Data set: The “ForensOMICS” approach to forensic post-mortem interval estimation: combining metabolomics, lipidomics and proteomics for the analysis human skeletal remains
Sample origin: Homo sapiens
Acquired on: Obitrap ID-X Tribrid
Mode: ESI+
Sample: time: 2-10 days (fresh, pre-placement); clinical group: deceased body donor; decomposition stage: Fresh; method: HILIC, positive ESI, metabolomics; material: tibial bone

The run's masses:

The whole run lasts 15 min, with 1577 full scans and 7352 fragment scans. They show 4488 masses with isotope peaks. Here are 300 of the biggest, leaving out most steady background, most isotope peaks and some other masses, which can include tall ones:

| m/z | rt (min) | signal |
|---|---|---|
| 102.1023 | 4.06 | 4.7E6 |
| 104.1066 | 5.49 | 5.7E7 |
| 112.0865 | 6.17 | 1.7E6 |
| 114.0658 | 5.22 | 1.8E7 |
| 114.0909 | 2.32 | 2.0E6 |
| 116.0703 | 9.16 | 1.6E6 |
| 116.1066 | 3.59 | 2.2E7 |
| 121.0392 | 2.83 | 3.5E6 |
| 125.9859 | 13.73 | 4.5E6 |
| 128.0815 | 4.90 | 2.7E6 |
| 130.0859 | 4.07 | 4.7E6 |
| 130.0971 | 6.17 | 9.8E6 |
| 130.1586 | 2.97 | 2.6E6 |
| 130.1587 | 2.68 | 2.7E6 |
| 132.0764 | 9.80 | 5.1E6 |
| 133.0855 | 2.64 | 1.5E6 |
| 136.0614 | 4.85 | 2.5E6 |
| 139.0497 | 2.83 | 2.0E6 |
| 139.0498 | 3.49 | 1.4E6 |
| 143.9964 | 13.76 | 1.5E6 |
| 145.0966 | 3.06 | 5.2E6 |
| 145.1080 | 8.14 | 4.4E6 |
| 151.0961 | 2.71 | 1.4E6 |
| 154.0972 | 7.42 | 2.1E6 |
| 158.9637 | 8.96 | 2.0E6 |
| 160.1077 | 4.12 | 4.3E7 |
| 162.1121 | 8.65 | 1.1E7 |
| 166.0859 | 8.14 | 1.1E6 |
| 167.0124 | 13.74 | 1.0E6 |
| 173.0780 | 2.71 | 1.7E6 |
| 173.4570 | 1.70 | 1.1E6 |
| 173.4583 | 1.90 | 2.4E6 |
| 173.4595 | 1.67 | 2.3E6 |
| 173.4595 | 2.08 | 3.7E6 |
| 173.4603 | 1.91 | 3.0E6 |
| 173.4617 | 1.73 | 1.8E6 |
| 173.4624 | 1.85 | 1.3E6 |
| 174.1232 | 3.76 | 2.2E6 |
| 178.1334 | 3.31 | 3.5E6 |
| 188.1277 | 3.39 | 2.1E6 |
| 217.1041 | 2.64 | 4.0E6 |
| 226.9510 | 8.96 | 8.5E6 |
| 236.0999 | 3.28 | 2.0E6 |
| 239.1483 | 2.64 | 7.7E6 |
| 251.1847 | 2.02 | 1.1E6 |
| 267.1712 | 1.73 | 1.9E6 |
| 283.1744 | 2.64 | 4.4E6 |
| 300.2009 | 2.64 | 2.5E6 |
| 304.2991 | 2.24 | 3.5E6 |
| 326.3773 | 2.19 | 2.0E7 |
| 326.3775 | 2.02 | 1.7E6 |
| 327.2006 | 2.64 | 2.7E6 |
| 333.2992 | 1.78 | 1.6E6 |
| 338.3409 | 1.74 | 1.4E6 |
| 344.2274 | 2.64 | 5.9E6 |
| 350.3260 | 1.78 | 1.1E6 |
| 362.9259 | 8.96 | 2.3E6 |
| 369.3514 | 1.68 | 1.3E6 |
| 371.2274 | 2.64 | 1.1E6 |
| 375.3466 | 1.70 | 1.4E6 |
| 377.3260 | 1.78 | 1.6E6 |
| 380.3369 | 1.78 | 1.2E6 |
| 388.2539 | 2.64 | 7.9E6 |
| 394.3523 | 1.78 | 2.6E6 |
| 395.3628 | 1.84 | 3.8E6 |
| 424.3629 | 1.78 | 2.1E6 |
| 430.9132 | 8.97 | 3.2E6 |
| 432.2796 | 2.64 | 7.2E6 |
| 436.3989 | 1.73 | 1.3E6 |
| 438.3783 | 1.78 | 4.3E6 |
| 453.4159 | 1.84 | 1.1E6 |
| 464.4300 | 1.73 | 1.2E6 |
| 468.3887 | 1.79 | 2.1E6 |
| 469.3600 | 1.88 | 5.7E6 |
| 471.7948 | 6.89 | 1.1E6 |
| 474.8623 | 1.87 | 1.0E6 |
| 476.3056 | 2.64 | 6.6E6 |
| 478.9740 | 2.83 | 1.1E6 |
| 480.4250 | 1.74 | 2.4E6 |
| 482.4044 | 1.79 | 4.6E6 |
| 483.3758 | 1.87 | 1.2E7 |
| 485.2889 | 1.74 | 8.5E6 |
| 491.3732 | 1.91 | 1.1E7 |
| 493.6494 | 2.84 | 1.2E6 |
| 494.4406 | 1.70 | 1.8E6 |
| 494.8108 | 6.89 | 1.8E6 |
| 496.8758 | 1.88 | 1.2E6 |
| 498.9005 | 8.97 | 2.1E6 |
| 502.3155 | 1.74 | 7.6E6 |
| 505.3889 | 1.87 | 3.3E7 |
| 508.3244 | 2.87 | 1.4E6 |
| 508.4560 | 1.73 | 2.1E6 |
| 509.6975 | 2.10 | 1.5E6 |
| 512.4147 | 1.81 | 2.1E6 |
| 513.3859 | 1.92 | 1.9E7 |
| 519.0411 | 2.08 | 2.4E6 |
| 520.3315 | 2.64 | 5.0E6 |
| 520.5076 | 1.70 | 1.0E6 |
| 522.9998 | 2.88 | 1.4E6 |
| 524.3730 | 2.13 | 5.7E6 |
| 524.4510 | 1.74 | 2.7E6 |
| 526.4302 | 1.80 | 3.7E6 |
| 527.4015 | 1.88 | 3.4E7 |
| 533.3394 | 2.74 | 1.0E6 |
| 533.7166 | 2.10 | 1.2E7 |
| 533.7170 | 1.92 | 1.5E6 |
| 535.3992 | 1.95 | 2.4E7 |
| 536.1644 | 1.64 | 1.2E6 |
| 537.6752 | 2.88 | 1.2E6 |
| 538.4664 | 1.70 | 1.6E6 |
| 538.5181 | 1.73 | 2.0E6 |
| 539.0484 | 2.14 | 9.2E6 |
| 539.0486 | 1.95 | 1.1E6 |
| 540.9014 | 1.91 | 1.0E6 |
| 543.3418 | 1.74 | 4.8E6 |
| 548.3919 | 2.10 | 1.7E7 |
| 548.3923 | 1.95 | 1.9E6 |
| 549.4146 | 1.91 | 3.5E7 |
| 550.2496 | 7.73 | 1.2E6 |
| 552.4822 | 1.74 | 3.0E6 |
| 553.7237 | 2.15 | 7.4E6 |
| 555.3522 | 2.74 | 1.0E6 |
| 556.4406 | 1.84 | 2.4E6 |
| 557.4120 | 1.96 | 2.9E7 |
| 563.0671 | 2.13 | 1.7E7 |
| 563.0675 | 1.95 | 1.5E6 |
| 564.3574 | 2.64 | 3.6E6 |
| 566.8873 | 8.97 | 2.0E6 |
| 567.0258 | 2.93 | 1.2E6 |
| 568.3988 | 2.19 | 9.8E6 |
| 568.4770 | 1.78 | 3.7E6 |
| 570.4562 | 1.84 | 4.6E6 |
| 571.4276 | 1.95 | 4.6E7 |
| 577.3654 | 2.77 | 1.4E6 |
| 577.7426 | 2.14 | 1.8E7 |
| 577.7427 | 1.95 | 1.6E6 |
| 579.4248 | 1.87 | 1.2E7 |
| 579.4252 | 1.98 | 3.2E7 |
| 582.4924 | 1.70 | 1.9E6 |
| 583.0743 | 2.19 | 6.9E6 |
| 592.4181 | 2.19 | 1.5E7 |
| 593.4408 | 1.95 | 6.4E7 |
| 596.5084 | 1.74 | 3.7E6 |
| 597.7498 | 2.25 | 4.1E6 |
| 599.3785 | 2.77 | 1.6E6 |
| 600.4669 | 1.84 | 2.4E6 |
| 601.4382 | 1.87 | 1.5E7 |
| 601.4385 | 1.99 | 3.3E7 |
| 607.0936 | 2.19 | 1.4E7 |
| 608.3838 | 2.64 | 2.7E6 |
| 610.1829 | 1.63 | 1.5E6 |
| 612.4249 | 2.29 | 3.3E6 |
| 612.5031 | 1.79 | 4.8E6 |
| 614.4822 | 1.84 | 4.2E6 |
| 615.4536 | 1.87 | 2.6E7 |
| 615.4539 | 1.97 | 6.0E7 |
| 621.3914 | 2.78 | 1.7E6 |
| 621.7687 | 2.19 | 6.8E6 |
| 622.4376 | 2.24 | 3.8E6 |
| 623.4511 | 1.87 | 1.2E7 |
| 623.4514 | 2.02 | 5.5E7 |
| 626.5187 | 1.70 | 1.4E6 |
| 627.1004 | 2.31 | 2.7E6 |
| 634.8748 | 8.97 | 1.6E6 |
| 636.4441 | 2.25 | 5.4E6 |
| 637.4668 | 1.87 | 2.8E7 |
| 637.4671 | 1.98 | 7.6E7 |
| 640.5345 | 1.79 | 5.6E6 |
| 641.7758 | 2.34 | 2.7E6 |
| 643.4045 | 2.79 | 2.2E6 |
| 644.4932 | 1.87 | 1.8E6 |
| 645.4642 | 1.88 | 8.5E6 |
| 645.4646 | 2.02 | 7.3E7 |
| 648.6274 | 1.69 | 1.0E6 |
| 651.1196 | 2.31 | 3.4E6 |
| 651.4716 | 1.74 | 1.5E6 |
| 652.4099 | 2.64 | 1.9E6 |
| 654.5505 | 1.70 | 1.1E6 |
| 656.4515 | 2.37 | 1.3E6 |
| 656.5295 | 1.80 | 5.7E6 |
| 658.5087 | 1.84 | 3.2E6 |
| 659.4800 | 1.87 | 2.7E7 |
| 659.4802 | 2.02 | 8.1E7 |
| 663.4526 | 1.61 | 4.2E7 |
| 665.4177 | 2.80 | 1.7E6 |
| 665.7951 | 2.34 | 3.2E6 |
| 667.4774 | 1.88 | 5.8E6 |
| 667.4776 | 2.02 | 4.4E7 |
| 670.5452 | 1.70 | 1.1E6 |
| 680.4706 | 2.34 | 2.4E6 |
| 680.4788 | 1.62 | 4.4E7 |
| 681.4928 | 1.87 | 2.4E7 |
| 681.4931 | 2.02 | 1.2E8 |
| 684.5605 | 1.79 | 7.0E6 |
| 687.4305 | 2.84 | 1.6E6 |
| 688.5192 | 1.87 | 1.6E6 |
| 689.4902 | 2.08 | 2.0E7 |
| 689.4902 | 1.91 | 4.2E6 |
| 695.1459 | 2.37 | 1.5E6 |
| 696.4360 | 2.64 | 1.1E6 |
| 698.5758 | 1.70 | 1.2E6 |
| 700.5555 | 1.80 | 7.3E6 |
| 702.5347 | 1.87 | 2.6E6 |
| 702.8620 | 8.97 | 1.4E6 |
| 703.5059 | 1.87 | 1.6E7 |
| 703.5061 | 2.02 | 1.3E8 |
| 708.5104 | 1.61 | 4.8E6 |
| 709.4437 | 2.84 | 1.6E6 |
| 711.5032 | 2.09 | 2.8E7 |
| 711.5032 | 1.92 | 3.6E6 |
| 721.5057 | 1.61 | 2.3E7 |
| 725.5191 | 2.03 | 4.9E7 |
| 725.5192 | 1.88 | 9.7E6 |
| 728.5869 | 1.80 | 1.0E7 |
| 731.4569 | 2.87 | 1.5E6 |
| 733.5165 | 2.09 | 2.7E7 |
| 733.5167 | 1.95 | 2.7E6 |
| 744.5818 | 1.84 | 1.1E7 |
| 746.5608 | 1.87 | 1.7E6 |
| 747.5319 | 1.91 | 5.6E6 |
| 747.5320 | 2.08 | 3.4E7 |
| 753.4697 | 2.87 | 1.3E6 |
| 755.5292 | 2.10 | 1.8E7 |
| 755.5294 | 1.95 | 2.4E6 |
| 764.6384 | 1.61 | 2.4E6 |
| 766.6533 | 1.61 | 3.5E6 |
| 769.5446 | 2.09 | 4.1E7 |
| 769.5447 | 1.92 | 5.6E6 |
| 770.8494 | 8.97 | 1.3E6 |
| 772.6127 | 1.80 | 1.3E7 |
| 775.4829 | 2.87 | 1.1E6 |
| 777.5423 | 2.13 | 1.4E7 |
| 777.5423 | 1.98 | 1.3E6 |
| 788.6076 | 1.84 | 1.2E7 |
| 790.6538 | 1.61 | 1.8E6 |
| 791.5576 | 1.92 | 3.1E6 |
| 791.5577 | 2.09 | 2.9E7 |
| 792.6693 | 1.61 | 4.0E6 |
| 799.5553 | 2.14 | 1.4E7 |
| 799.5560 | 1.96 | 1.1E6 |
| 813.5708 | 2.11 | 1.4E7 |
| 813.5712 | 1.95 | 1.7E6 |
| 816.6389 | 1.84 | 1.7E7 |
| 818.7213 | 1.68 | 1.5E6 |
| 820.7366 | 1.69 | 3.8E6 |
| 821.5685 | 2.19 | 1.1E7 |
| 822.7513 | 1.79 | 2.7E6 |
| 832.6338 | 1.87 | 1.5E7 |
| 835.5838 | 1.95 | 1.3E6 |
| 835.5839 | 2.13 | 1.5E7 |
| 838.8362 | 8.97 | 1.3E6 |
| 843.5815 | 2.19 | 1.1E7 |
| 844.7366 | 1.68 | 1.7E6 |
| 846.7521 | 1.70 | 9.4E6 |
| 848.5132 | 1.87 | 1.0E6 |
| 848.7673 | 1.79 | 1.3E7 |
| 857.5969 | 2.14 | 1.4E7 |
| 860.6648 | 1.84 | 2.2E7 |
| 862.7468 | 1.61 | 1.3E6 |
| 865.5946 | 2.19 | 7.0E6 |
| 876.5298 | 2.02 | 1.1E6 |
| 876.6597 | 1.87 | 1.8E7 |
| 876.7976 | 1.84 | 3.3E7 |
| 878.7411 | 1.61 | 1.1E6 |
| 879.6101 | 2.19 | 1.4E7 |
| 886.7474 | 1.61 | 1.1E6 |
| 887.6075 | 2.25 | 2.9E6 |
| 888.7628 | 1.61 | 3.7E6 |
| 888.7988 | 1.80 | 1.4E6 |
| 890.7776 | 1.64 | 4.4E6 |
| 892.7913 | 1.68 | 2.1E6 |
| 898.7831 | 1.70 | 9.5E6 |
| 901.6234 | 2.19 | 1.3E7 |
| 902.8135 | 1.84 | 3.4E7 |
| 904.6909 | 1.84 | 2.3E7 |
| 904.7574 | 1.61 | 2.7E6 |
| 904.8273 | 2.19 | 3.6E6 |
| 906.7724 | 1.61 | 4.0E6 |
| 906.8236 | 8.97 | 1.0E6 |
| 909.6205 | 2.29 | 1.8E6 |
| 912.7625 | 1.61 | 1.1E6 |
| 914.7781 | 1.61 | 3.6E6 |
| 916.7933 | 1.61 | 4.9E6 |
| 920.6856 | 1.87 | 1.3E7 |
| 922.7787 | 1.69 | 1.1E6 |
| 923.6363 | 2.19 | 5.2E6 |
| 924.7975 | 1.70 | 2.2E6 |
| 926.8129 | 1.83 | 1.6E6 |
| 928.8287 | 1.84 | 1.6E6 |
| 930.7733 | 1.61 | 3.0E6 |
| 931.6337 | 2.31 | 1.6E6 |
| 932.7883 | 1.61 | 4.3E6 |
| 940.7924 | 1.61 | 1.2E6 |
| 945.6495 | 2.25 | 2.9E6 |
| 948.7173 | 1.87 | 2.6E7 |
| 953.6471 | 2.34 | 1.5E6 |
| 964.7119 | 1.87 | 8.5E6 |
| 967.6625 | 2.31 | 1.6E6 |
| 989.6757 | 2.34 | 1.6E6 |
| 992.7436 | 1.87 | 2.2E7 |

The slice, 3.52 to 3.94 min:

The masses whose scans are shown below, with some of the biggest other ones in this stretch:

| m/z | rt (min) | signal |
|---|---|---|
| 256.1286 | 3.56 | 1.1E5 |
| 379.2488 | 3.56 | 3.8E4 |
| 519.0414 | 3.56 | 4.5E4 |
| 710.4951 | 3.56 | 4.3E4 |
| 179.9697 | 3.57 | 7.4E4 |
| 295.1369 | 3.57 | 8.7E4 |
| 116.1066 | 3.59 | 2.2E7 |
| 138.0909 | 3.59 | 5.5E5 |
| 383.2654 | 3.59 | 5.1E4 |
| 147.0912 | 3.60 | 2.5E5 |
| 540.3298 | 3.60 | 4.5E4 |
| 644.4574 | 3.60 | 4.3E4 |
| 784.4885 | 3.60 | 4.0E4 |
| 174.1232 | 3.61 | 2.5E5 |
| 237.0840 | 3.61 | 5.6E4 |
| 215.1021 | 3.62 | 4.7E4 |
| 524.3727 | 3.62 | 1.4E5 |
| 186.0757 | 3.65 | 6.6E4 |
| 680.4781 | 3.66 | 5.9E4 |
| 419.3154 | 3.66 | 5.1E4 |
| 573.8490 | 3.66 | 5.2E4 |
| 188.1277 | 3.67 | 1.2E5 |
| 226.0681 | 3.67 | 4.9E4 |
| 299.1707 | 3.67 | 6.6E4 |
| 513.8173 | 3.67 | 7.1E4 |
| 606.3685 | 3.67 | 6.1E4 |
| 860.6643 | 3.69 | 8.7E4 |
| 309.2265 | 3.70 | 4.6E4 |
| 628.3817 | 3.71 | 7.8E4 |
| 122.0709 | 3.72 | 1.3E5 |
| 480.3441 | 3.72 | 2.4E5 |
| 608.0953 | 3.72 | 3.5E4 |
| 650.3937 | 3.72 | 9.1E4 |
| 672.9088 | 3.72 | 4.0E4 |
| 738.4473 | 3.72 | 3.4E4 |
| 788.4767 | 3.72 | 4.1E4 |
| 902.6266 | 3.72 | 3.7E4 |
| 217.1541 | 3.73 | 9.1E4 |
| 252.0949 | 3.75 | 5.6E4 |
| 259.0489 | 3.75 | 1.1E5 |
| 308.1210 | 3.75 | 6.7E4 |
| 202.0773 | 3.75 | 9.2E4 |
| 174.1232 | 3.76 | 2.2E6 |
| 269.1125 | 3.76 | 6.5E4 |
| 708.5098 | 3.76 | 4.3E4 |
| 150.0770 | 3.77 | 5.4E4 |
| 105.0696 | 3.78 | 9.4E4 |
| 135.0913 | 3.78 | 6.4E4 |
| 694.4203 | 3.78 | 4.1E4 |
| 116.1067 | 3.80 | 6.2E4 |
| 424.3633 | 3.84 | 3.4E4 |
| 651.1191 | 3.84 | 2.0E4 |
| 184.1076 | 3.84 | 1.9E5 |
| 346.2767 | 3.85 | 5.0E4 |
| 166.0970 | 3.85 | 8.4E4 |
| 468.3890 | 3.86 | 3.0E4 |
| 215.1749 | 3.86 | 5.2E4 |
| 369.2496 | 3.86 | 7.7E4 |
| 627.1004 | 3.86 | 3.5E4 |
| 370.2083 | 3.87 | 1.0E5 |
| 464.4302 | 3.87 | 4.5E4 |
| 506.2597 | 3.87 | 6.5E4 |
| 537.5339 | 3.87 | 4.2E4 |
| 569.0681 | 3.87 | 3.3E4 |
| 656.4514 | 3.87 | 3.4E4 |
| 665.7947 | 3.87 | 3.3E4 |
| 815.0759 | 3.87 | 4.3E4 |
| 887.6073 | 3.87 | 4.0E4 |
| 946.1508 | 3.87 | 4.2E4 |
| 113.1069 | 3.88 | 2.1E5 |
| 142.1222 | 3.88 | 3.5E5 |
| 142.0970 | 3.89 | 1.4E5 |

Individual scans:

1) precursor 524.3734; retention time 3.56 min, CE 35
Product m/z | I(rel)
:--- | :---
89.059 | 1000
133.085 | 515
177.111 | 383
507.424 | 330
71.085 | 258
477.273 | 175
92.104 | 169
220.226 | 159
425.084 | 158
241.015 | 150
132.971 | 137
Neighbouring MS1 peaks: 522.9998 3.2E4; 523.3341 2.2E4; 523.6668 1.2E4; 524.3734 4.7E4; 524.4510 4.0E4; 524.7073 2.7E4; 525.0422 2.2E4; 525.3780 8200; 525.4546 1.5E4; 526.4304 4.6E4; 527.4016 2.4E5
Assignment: No confident match or formula. The spectrum may be mixed.

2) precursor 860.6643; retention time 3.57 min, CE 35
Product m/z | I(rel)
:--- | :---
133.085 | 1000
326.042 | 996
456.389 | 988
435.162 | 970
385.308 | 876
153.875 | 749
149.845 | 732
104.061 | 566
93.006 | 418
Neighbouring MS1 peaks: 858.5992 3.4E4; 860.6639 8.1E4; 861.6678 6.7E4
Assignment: Ion formula probably C44H94NO14+. This scan alone may not settle the call.

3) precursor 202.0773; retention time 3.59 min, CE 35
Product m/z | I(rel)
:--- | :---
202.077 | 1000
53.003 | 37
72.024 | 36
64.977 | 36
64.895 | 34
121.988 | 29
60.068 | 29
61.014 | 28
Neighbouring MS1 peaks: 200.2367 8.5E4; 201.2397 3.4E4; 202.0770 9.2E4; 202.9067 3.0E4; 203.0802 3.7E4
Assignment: Reads as inorganic or metal-containing ion. This scan alone may not settle the call. Confidence 0.78.

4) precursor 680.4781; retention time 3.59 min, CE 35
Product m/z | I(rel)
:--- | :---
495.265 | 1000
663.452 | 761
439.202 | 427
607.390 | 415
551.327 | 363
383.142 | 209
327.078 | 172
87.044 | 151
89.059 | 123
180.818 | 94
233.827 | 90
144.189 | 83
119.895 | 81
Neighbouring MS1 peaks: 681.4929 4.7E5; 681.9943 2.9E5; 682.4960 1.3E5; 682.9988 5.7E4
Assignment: Ion C42H67NO4P+, likely [M+NH4]+ of C42H63O4P; structure open. Confidence 0.87. Class: Organic phosphoric acids and derivatives.
Annotated peaks:
  439.202 = C26H32O4P+
  495.265 = C30H40O4P+
  551.327 = C34H48O4P+
  607.390 = C38H56O4P+ (C4H11N lost)
  663.452 = C42H64O4P+ (NH3 lost)

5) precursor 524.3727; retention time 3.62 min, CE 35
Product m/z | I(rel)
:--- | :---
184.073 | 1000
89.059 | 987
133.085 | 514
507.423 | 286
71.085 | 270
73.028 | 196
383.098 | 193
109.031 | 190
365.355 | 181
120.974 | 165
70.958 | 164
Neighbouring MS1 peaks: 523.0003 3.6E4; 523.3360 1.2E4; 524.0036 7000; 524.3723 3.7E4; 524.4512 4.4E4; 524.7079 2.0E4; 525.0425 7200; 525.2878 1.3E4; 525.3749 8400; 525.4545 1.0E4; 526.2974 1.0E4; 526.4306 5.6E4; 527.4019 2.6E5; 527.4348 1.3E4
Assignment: No confident match or formula. The spectrum may be mixed.

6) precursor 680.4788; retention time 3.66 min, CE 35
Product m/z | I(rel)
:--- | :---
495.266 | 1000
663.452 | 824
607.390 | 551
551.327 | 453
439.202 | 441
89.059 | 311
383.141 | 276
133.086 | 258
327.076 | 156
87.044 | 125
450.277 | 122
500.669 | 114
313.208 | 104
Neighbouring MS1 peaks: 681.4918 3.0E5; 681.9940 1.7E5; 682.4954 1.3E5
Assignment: [M+NH4]+ of C42H63O4P; probably Tris(2,4-di-tert-butylphenyl)phosphate, CC(C)(C)c1ccc(OP(=O)(Oc2ccc(C(C)(C)C)cc2C(C)(C)C)Oc2ccc(C(C)(C)C)cc2C(C)(C)C)c(C(C)(C)C)c1 or a near isomer. Confidence 0.89. Class: Organic phosphoric acids and derivatives.
Annotated peaks:
  327.076 = C18H16O4P+
  439.202 = C26H32O4P+
  450.277 = C25H41NO4P+
  495.266 = C30H40O4P+
  551.327 = C34H48O4P+
  607.390 = C38H56O4P+ (C4H11N lost)
  663.452 = C42H64O4P+ (NH3 lost)
Chance of each structure for C42H63O4P [M+NH4]+:
  Tris(2,4-di-tert-butylphenyl)phosphate, CC(C)(C)c1ccc(OP(=O)(Oc2ccc(C(C)(C)C)cc2C(C)(C)C)Oc2ccc(C(C)(C)C)cc2C(C)(C)C)c(C(C)(C)C)c1 (0.41)
  none of these (0.59)

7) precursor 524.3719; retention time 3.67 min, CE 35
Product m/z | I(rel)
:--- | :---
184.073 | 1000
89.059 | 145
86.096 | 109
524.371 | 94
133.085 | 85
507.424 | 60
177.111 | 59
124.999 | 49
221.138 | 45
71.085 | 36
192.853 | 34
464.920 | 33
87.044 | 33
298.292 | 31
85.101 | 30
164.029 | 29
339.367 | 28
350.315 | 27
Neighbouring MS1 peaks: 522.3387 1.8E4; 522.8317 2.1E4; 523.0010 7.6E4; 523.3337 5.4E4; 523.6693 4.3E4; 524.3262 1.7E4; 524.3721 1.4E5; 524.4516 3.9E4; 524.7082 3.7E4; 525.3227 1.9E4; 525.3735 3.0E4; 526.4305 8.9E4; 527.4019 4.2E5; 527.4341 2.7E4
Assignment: Ion formula C26H55NO7P+; adduct and structure open. Confidence 0.97. Class: Glycerophospholipids. This scan alone may not settle the call.
Annotated peaks:
  86.096 = C5H12N+
  124.999 = C2H6O4P+
  184.073 = C5H15NO4P+
  524.371 = precursor

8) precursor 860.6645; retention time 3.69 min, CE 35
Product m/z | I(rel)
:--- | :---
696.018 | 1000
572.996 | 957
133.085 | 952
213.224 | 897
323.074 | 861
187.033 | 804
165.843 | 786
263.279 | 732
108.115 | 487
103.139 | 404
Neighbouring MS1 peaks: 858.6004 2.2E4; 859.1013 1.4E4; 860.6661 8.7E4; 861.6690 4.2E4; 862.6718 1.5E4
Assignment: Ion formula probably C44H94NO14+. This scan alone may not settle the call. Some main peaks are unassigned, so the spectrum may be mixed.

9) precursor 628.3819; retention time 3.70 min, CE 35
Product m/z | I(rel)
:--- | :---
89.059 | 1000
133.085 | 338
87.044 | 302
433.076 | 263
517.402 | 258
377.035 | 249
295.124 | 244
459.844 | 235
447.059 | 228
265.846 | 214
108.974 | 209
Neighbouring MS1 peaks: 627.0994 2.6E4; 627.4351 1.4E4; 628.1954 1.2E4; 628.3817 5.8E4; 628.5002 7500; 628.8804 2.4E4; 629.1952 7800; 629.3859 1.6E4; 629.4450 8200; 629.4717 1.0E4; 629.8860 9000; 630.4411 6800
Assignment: Unassigned.

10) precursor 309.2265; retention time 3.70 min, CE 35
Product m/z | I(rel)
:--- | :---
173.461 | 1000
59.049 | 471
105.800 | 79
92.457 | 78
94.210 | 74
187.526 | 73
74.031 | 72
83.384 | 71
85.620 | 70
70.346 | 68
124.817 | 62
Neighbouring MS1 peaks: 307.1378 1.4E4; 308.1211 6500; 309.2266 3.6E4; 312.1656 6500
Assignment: Ion formula probably C15H33O6+. This scan alone may not settle the call. Some main peaks are unassigned, so the spectrum may be mixed.

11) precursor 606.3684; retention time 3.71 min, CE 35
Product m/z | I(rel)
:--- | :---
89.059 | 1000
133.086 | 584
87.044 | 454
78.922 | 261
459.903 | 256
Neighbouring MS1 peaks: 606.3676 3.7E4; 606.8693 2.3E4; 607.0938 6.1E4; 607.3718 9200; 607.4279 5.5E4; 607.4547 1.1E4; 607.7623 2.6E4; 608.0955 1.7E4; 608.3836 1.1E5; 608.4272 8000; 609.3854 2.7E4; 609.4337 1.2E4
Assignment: Ion formula probably C26H56NO14+. Confidence 0.83.
Annotated peaks:
  87.044 = C4H7O2+
  89.059 = C4H9O2+
  133.086 = C6H13O3+

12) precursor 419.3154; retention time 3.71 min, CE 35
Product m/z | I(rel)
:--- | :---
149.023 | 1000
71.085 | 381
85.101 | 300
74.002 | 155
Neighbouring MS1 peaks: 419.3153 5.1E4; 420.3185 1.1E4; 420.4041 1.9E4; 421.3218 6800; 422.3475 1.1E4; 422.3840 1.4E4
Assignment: Ion C26H43O4+, likely [M+H]+ of C26H42O4; structure open. Confidence 0.71. Class: Benzene and substituted derivatives.
Annotated peaks:
  71.085 = C5H11+
  85.101 = C6H13+
  149.023 = C8H5O3+

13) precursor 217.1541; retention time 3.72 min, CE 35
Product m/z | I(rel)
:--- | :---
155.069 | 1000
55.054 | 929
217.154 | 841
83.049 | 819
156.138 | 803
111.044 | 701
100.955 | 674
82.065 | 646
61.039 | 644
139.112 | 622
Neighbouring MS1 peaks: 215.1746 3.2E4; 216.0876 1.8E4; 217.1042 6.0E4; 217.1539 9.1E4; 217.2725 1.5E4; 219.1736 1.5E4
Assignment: Ion formula C10H21N2O3+; adduct and structure open. This scan alone may not settle the call. Confidence 0.95.
Annotated peaks:
  55.054 = C4H7+
  82.065 = C5H8N+
  83.049 = C5H7O+
  111.044 = C6H7O2+
  139.112 = C9H15O+ (CH6N2O2 lost)
  156.138 = C9H18NO+ (CH3NO2 lost)
  217.154 = precursor

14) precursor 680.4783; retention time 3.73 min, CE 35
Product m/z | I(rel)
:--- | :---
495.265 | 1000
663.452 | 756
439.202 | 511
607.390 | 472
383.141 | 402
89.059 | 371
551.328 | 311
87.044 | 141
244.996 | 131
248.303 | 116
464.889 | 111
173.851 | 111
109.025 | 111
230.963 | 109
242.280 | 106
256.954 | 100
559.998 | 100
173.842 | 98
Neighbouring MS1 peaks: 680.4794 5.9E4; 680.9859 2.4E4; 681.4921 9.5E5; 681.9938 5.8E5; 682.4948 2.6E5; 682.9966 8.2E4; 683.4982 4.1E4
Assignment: Ion C42H67NO4P+, likely [M+NH4]+ of C42H63O4P; structure open. Confidence 0.85.
Annotated peaks:
  383.141 = C22H24O4P+
  439.202 = C26H32O4P+
  495.265 = C30H40O4P+
  551.328 = C34H48O4P+
  607.390 = C38H56O4P+ (C4H11N lost)
  663.452 = C42H64O4P+ (NH3 lost)

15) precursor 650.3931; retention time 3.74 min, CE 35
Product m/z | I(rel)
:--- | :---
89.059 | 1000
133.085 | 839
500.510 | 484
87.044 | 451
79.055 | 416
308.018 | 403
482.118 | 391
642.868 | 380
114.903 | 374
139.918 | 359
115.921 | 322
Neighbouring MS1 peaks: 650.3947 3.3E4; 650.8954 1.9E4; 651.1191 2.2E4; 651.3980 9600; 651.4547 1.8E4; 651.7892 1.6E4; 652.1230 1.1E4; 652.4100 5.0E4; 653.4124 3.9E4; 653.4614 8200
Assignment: Tentatively COC(=O)CCOCCOCCOCCOCCOCCOCCOCCOCCOCCOCCOCCOCCO (C28H56O15, [M+NH4]+).

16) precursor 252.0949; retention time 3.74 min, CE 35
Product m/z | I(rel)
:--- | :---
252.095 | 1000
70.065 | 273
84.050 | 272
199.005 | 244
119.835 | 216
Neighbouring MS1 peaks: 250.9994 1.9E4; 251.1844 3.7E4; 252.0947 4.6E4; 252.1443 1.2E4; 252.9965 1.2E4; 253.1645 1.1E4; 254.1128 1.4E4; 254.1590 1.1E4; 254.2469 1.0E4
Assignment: Ion formula C9H15N3NaO4+; adduct and structure open. Another ion of the same compound would help confirm this.

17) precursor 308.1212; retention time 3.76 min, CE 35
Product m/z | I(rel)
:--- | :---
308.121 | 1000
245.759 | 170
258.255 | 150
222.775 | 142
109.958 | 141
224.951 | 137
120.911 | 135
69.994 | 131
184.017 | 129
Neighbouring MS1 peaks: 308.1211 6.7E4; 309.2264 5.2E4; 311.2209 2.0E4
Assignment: Ion formula C12H19N3NaO5+; adduct and structure open. Another ion of the same compound would help confirm this.

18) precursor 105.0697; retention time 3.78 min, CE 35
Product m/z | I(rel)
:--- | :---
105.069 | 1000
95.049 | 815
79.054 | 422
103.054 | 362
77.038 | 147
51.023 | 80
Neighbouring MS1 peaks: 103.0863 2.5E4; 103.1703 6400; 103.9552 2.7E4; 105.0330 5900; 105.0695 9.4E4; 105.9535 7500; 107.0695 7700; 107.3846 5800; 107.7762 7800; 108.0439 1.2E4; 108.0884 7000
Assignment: Ion formula C8H9+; adduct and structure open.

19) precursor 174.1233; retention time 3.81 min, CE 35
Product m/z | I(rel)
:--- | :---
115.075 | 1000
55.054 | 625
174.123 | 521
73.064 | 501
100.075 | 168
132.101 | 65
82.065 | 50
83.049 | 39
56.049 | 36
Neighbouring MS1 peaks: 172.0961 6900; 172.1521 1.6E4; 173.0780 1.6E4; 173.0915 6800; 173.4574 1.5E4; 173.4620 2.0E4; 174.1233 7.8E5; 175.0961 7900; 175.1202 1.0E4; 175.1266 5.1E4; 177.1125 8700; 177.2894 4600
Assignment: Ion C7H16N3O2+, likely [M+H]+ of C7H15N3O2; structure open. Confidence 0.99.
Annotated peaks:
  55.054 = C4H7+
  73.064 = C4H9O+
  82.065 = C5H8N+ (C2H8N2O2 lost)
  100.075 = C5H10NO+ (C2H6N2O lost)
  115.075 = C6H11O2+ (CH5N3 lost)
  132.101 = C6H14NO2+ (CH2N2 lost)
  174.123 = precursor

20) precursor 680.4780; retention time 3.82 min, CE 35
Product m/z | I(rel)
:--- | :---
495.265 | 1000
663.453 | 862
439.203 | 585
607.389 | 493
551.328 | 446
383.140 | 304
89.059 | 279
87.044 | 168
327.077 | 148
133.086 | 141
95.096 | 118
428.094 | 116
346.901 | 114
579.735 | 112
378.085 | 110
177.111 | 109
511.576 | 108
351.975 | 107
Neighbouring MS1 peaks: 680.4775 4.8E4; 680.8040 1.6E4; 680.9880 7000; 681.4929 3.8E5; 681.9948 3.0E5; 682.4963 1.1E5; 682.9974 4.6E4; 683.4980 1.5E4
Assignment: Ion C42H67NO4P+, likely [M+NH4]+ of C42H63O4P; structure open. Confidence 0.85. Class: Organic phosphoric acids and derivatives.
Annotated peaks:
  327.077 = C18H16O4P+
  383.140 = C22H24O4P+
  439.203 = C26H32O4P+
  495.265 = C30H40O4P+
  551.328 = C34H48O4P+
  607.389 = C38H56O4P+ (C4H11N lost)
  663.453 = C42H64O4P+ (NH3 lost)

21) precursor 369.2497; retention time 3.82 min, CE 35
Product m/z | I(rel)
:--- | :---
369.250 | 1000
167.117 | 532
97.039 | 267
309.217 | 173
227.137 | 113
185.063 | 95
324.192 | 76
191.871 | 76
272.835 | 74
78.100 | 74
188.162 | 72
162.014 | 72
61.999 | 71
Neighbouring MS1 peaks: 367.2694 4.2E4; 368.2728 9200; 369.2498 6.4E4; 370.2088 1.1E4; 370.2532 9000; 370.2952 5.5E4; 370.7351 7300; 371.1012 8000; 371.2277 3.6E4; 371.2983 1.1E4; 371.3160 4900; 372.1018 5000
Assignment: Losses from the precursor: C2H7N to 324.192.

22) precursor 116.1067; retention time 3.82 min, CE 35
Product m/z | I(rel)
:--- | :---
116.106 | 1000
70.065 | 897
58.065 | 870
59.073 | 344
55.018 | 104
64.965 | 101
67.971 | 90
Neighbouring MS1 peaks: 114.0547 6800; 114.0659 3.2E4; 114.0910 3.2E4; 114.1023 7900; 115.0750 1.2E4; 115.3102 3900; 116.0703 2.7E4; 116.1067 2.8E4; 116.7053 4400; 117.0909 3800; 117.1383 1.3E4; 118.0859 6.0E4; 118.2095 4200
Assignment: Ion formula C6H14NO+; adduct and structure open. Confidence 1.00.
Annotated peaks:
  55.018 = C3H3O+
  58.065 = C3H8N+ (C3H6O lost)
  70.065 = C4H8N+ (C2H6O lost)
  116.106 = precursor
Chance of each structure for C6H14NO [M]+:
  Acetonyltrimethylammonium, CC(=O)C[N+](C)(C)C (0.36)
  2-methoxyethenyl(trimethyl)azanium, COC=C[N+](C)(C)C (0.04)
  trimethyl(prop-2-enoxy)azanium, C=CCO[N+](C)(C)C (0.03)
  none of these (0.57)

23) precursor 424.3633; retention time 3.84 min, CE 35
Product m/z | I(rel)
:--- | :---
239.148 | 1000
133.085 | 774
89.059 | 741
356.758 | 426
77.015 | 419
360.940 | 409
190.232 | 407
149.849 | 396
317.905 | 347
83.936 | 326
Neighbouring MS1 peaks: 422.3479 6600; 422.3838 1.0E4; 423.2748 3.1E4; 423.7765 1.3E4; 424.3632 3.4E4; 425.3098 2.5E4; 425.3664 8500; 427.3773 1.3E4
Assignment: Ion formula C22H50NO6+; adduct and structure open. This scan alone may not settle the call. Some main peaks are unassigned, so the spectrum may be mixed.

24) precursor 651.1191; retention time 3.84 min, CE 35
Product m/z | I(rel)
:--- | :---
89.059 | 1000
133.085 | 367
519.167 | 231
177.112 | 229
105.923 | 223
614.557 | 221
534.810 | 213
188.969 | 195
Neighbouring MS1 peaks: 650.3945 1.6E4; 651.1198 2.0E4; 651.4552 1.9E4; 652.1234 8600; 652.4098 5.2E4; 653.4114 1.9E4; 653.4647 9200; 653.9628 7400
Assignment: Unknown.

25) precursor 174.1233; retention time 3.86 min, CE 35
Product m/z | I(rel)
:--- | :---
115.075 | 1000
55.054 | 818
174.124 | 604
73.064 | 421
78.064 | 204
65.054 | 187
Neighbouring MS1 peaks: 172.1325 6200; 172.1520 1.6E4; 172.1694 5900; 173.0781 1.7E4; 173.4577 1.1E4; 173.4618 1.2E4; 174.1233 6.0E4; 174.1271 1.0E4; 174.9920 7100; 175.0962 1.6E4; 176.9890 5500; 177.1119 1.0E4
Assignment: Ion formula C7H16N3O2+; adduct and structure open. Confidence 0.98.
Annotated peaks:
  55.054 = C4H7+
  73.064 = C4H9O+
  115.075 = C6H11O2+ (CH5N3 lost)
  174.124 = precursor

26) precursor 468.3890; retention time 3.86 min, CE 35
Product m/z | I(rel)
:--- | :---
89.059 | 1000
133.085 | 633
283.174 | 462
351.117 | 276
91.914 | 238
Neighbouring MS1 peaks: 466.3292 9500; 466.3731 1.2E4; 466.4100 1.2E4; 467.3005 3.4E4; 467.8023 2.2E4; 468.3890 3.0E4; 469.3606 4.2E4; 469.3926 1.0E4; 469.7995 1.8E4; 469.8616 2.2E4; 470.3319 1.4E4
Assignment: Ion C24H54NO7+, likely [M+NH4]+ of C24H50O7; structure open. This scan alone may not settle the call. Confidence 0.92.
Annotated peaks:
  283.174 = C12H27O7+
Chance of each structure for C24H50O7 [M+NH4]+:
  Hexaethylene glycol monododecyl ether, CCCCCCCCCCCCOCCOCCOCCOCCOCCOCCO (0.42)
  none of these (0.58)

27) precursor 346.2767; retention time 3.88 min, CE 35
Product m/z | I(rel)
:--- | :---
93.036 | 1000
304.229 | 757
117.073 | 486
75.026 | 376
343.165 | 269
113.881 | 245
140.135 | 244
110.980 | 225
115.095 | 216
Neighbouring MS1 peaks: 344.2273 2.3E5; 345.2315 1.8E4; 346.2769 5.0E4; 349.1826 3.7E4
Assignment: Losses from the precursor: C3H6 to 304.229. Ranked ion formulas (unconfirmed): C19H40NO2S+, score 0.10.

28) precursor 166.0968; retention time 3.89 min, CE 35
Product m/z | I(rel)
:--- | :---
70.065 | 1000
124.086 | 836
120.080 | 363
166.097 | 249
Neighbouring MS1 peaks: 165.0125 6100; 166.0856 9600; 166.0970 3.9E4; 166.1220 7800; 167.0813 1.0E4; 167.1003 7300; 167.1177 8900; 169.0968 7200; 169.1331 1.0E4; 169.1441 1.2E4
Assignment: Ion C8H12N3O+, likely [M+H]+ of C8H11N3O; structure open. Confidence 0.91.
Annotated peaks:
  70.065 = C4H8N+ (C4H4N2O lost)
  124.086 = C6H10N3+ (C2H2O lost)
  166.097 = precursor

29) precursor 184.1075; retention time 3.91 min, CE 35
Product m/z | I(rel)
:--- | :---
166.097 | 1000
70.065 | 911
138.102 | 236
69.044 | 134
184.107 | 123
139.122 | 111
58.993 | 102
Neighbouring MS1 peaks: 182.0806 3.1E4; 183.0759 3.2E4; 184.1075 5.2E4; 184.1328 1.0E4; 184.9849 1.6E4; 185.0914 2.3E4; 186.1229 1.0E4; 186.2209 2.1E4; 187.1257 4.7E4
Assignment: Ion formula C8H14N3O2+; adduct and structure open. Confidence 0.99.
Annotated peaks:
  69.044 = C3H5N2+
  70.065 = C4H8N+
  138.102 = C7H12N3+ (CH2O2 lost)
  166.097 = C8H12N3O+ (H2O lost)
  184.107 = precursor

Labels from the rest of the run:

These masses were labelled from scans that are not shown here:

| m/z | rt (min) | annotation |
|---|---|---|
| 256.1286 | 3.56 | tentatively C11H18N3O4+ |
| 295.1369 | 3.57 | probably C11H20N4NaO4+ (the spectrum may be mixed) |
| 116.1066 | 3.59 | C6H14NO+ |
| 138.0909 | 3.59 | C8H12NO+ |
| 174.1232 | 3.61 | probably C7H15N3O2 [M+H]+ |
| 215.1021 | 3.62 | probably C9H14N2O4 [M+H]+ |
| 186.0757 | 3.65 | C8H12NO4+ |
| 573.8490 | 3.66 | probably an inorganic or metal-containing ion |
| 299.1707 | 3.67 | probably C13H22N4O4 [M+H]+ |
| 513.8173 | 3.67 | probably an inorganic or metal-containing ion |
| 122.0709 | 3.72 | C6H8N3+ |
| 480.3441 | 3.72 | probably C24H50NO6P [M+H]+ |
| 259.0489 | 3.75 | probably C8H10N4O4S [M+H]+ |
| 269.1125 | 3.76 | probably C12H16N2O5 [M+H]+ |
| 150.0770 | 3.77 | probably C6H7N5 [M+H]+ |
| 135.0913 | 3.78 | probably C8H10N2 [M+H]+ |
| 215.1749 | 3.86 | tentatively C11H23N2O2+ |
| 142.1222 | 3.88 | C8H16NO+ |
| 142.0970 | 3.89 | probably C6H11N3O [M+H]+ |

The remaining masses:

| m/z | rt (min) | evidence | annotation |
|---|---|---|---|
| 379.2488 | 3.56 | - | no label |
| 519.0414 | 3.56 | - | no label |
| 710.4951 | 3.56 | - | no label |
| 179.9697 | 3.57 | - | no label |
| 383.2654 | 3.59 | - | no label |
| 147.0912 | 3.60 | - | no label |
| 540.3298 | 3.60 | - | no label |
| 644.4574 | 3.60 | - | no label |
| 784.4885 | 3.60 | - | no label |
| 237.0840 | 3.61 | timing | probably [M+Na]+ of the molecule that gives 215.1021 (C9H14N2O4) |
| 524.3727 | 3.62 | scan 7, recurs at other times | probably C26H55NO7P+ (perhaps background, or a peak's tail) |
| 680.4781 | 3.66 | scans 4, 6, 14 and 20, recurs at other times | likely Tris(2,4-di-tert-butylphenyl)phosphate or an isomer, C42H63O4P [M+NH4]+, usually a lab contaminant (perhaps background, or a peak's tail) |
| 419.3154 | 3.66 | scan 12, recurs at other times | probably C26H42O4 [M+H]+ (perhaps background, or a peak's tail) |
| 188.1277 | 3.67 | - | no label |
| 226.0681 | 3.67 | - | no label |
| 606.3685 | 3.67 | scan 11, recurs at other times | tentatively C26H56NO14+ (perhaps background, or a peak's tail) |
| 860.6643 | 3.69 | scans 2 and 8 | tentatively C44H94NO14+ |
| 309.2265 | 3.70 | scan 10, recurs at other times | tentatively C15H33O6+ (the spectrum may be mixed) (perhaps background, or a peak's tail) |
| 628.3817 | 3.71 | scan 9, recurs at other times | no label (perhaps background, or a peak's tail) |
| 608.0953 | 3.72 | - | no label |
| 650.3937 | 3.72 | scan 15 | tentatively COC(=O)CCOCCOCCOCCOCCOCCOCCOCCOCCOCCOCCOCCOCCO, C28H56O15 [M+NH4]+, usually a lab contaminant |
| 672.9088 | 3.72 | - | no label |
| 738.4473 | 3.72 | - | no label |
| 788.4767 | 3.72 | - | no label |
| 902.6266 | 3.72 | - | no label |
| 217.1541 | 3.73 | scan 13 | probably C10H21N2O3+ |
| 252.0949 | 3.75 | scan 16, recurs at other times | probably C9H15N3NaO4+ (perhaps background, or a peak's tail) |
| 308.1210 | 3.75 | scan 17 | probably C12H19N3NaO5+ |
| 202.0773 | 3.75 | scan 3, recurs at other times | probably an inorganic or metal-containing ion (perhaps background, or a peak's tail) |
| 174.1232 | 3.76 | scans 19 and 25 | probably C7H15N3O2 [M+H]+ |
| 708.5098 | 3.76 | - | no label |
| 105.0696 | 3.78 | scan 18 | probably C8H9+ |
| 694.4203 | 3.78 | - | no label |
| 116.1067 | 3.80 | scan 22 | C6H14NO+ |
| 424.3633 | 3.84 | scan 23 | probably C22H50NO6+ (the spectrum may be mixed) |
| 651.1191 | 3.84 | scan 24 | no label |
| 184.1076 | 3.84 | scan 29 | C8H14N3O2+ |
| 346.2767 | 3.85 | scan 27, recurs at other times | no label (perhaps background, or a peak's tail) |
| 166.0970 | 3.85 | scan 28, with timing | C8H12N3O+, probably an in-source fragment of the molecule that gives 184.1076 (C8H14N3O2+) |
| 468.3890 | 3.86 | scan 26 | probably C24H50O7 [M+NH4]+ |
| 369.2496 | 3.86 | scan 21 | no label |
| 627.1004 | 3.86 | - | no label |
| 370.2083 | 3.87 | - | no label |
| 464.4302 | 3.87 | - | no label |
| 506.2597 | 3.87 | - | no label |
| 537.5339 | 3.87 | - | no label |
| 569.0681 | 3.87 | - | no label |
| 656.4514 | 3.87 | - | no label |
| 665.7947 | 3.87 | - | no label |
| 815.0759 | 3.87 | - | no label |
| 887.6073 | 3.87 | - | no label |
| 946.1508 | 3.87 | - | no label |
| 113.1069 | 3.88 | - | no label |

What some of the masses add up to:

- At 3.62 min, 2 masses probably come from one molecule, C9H14N2O4: 215.1021 [M+H]+ and 237.0840 [M+Na]+.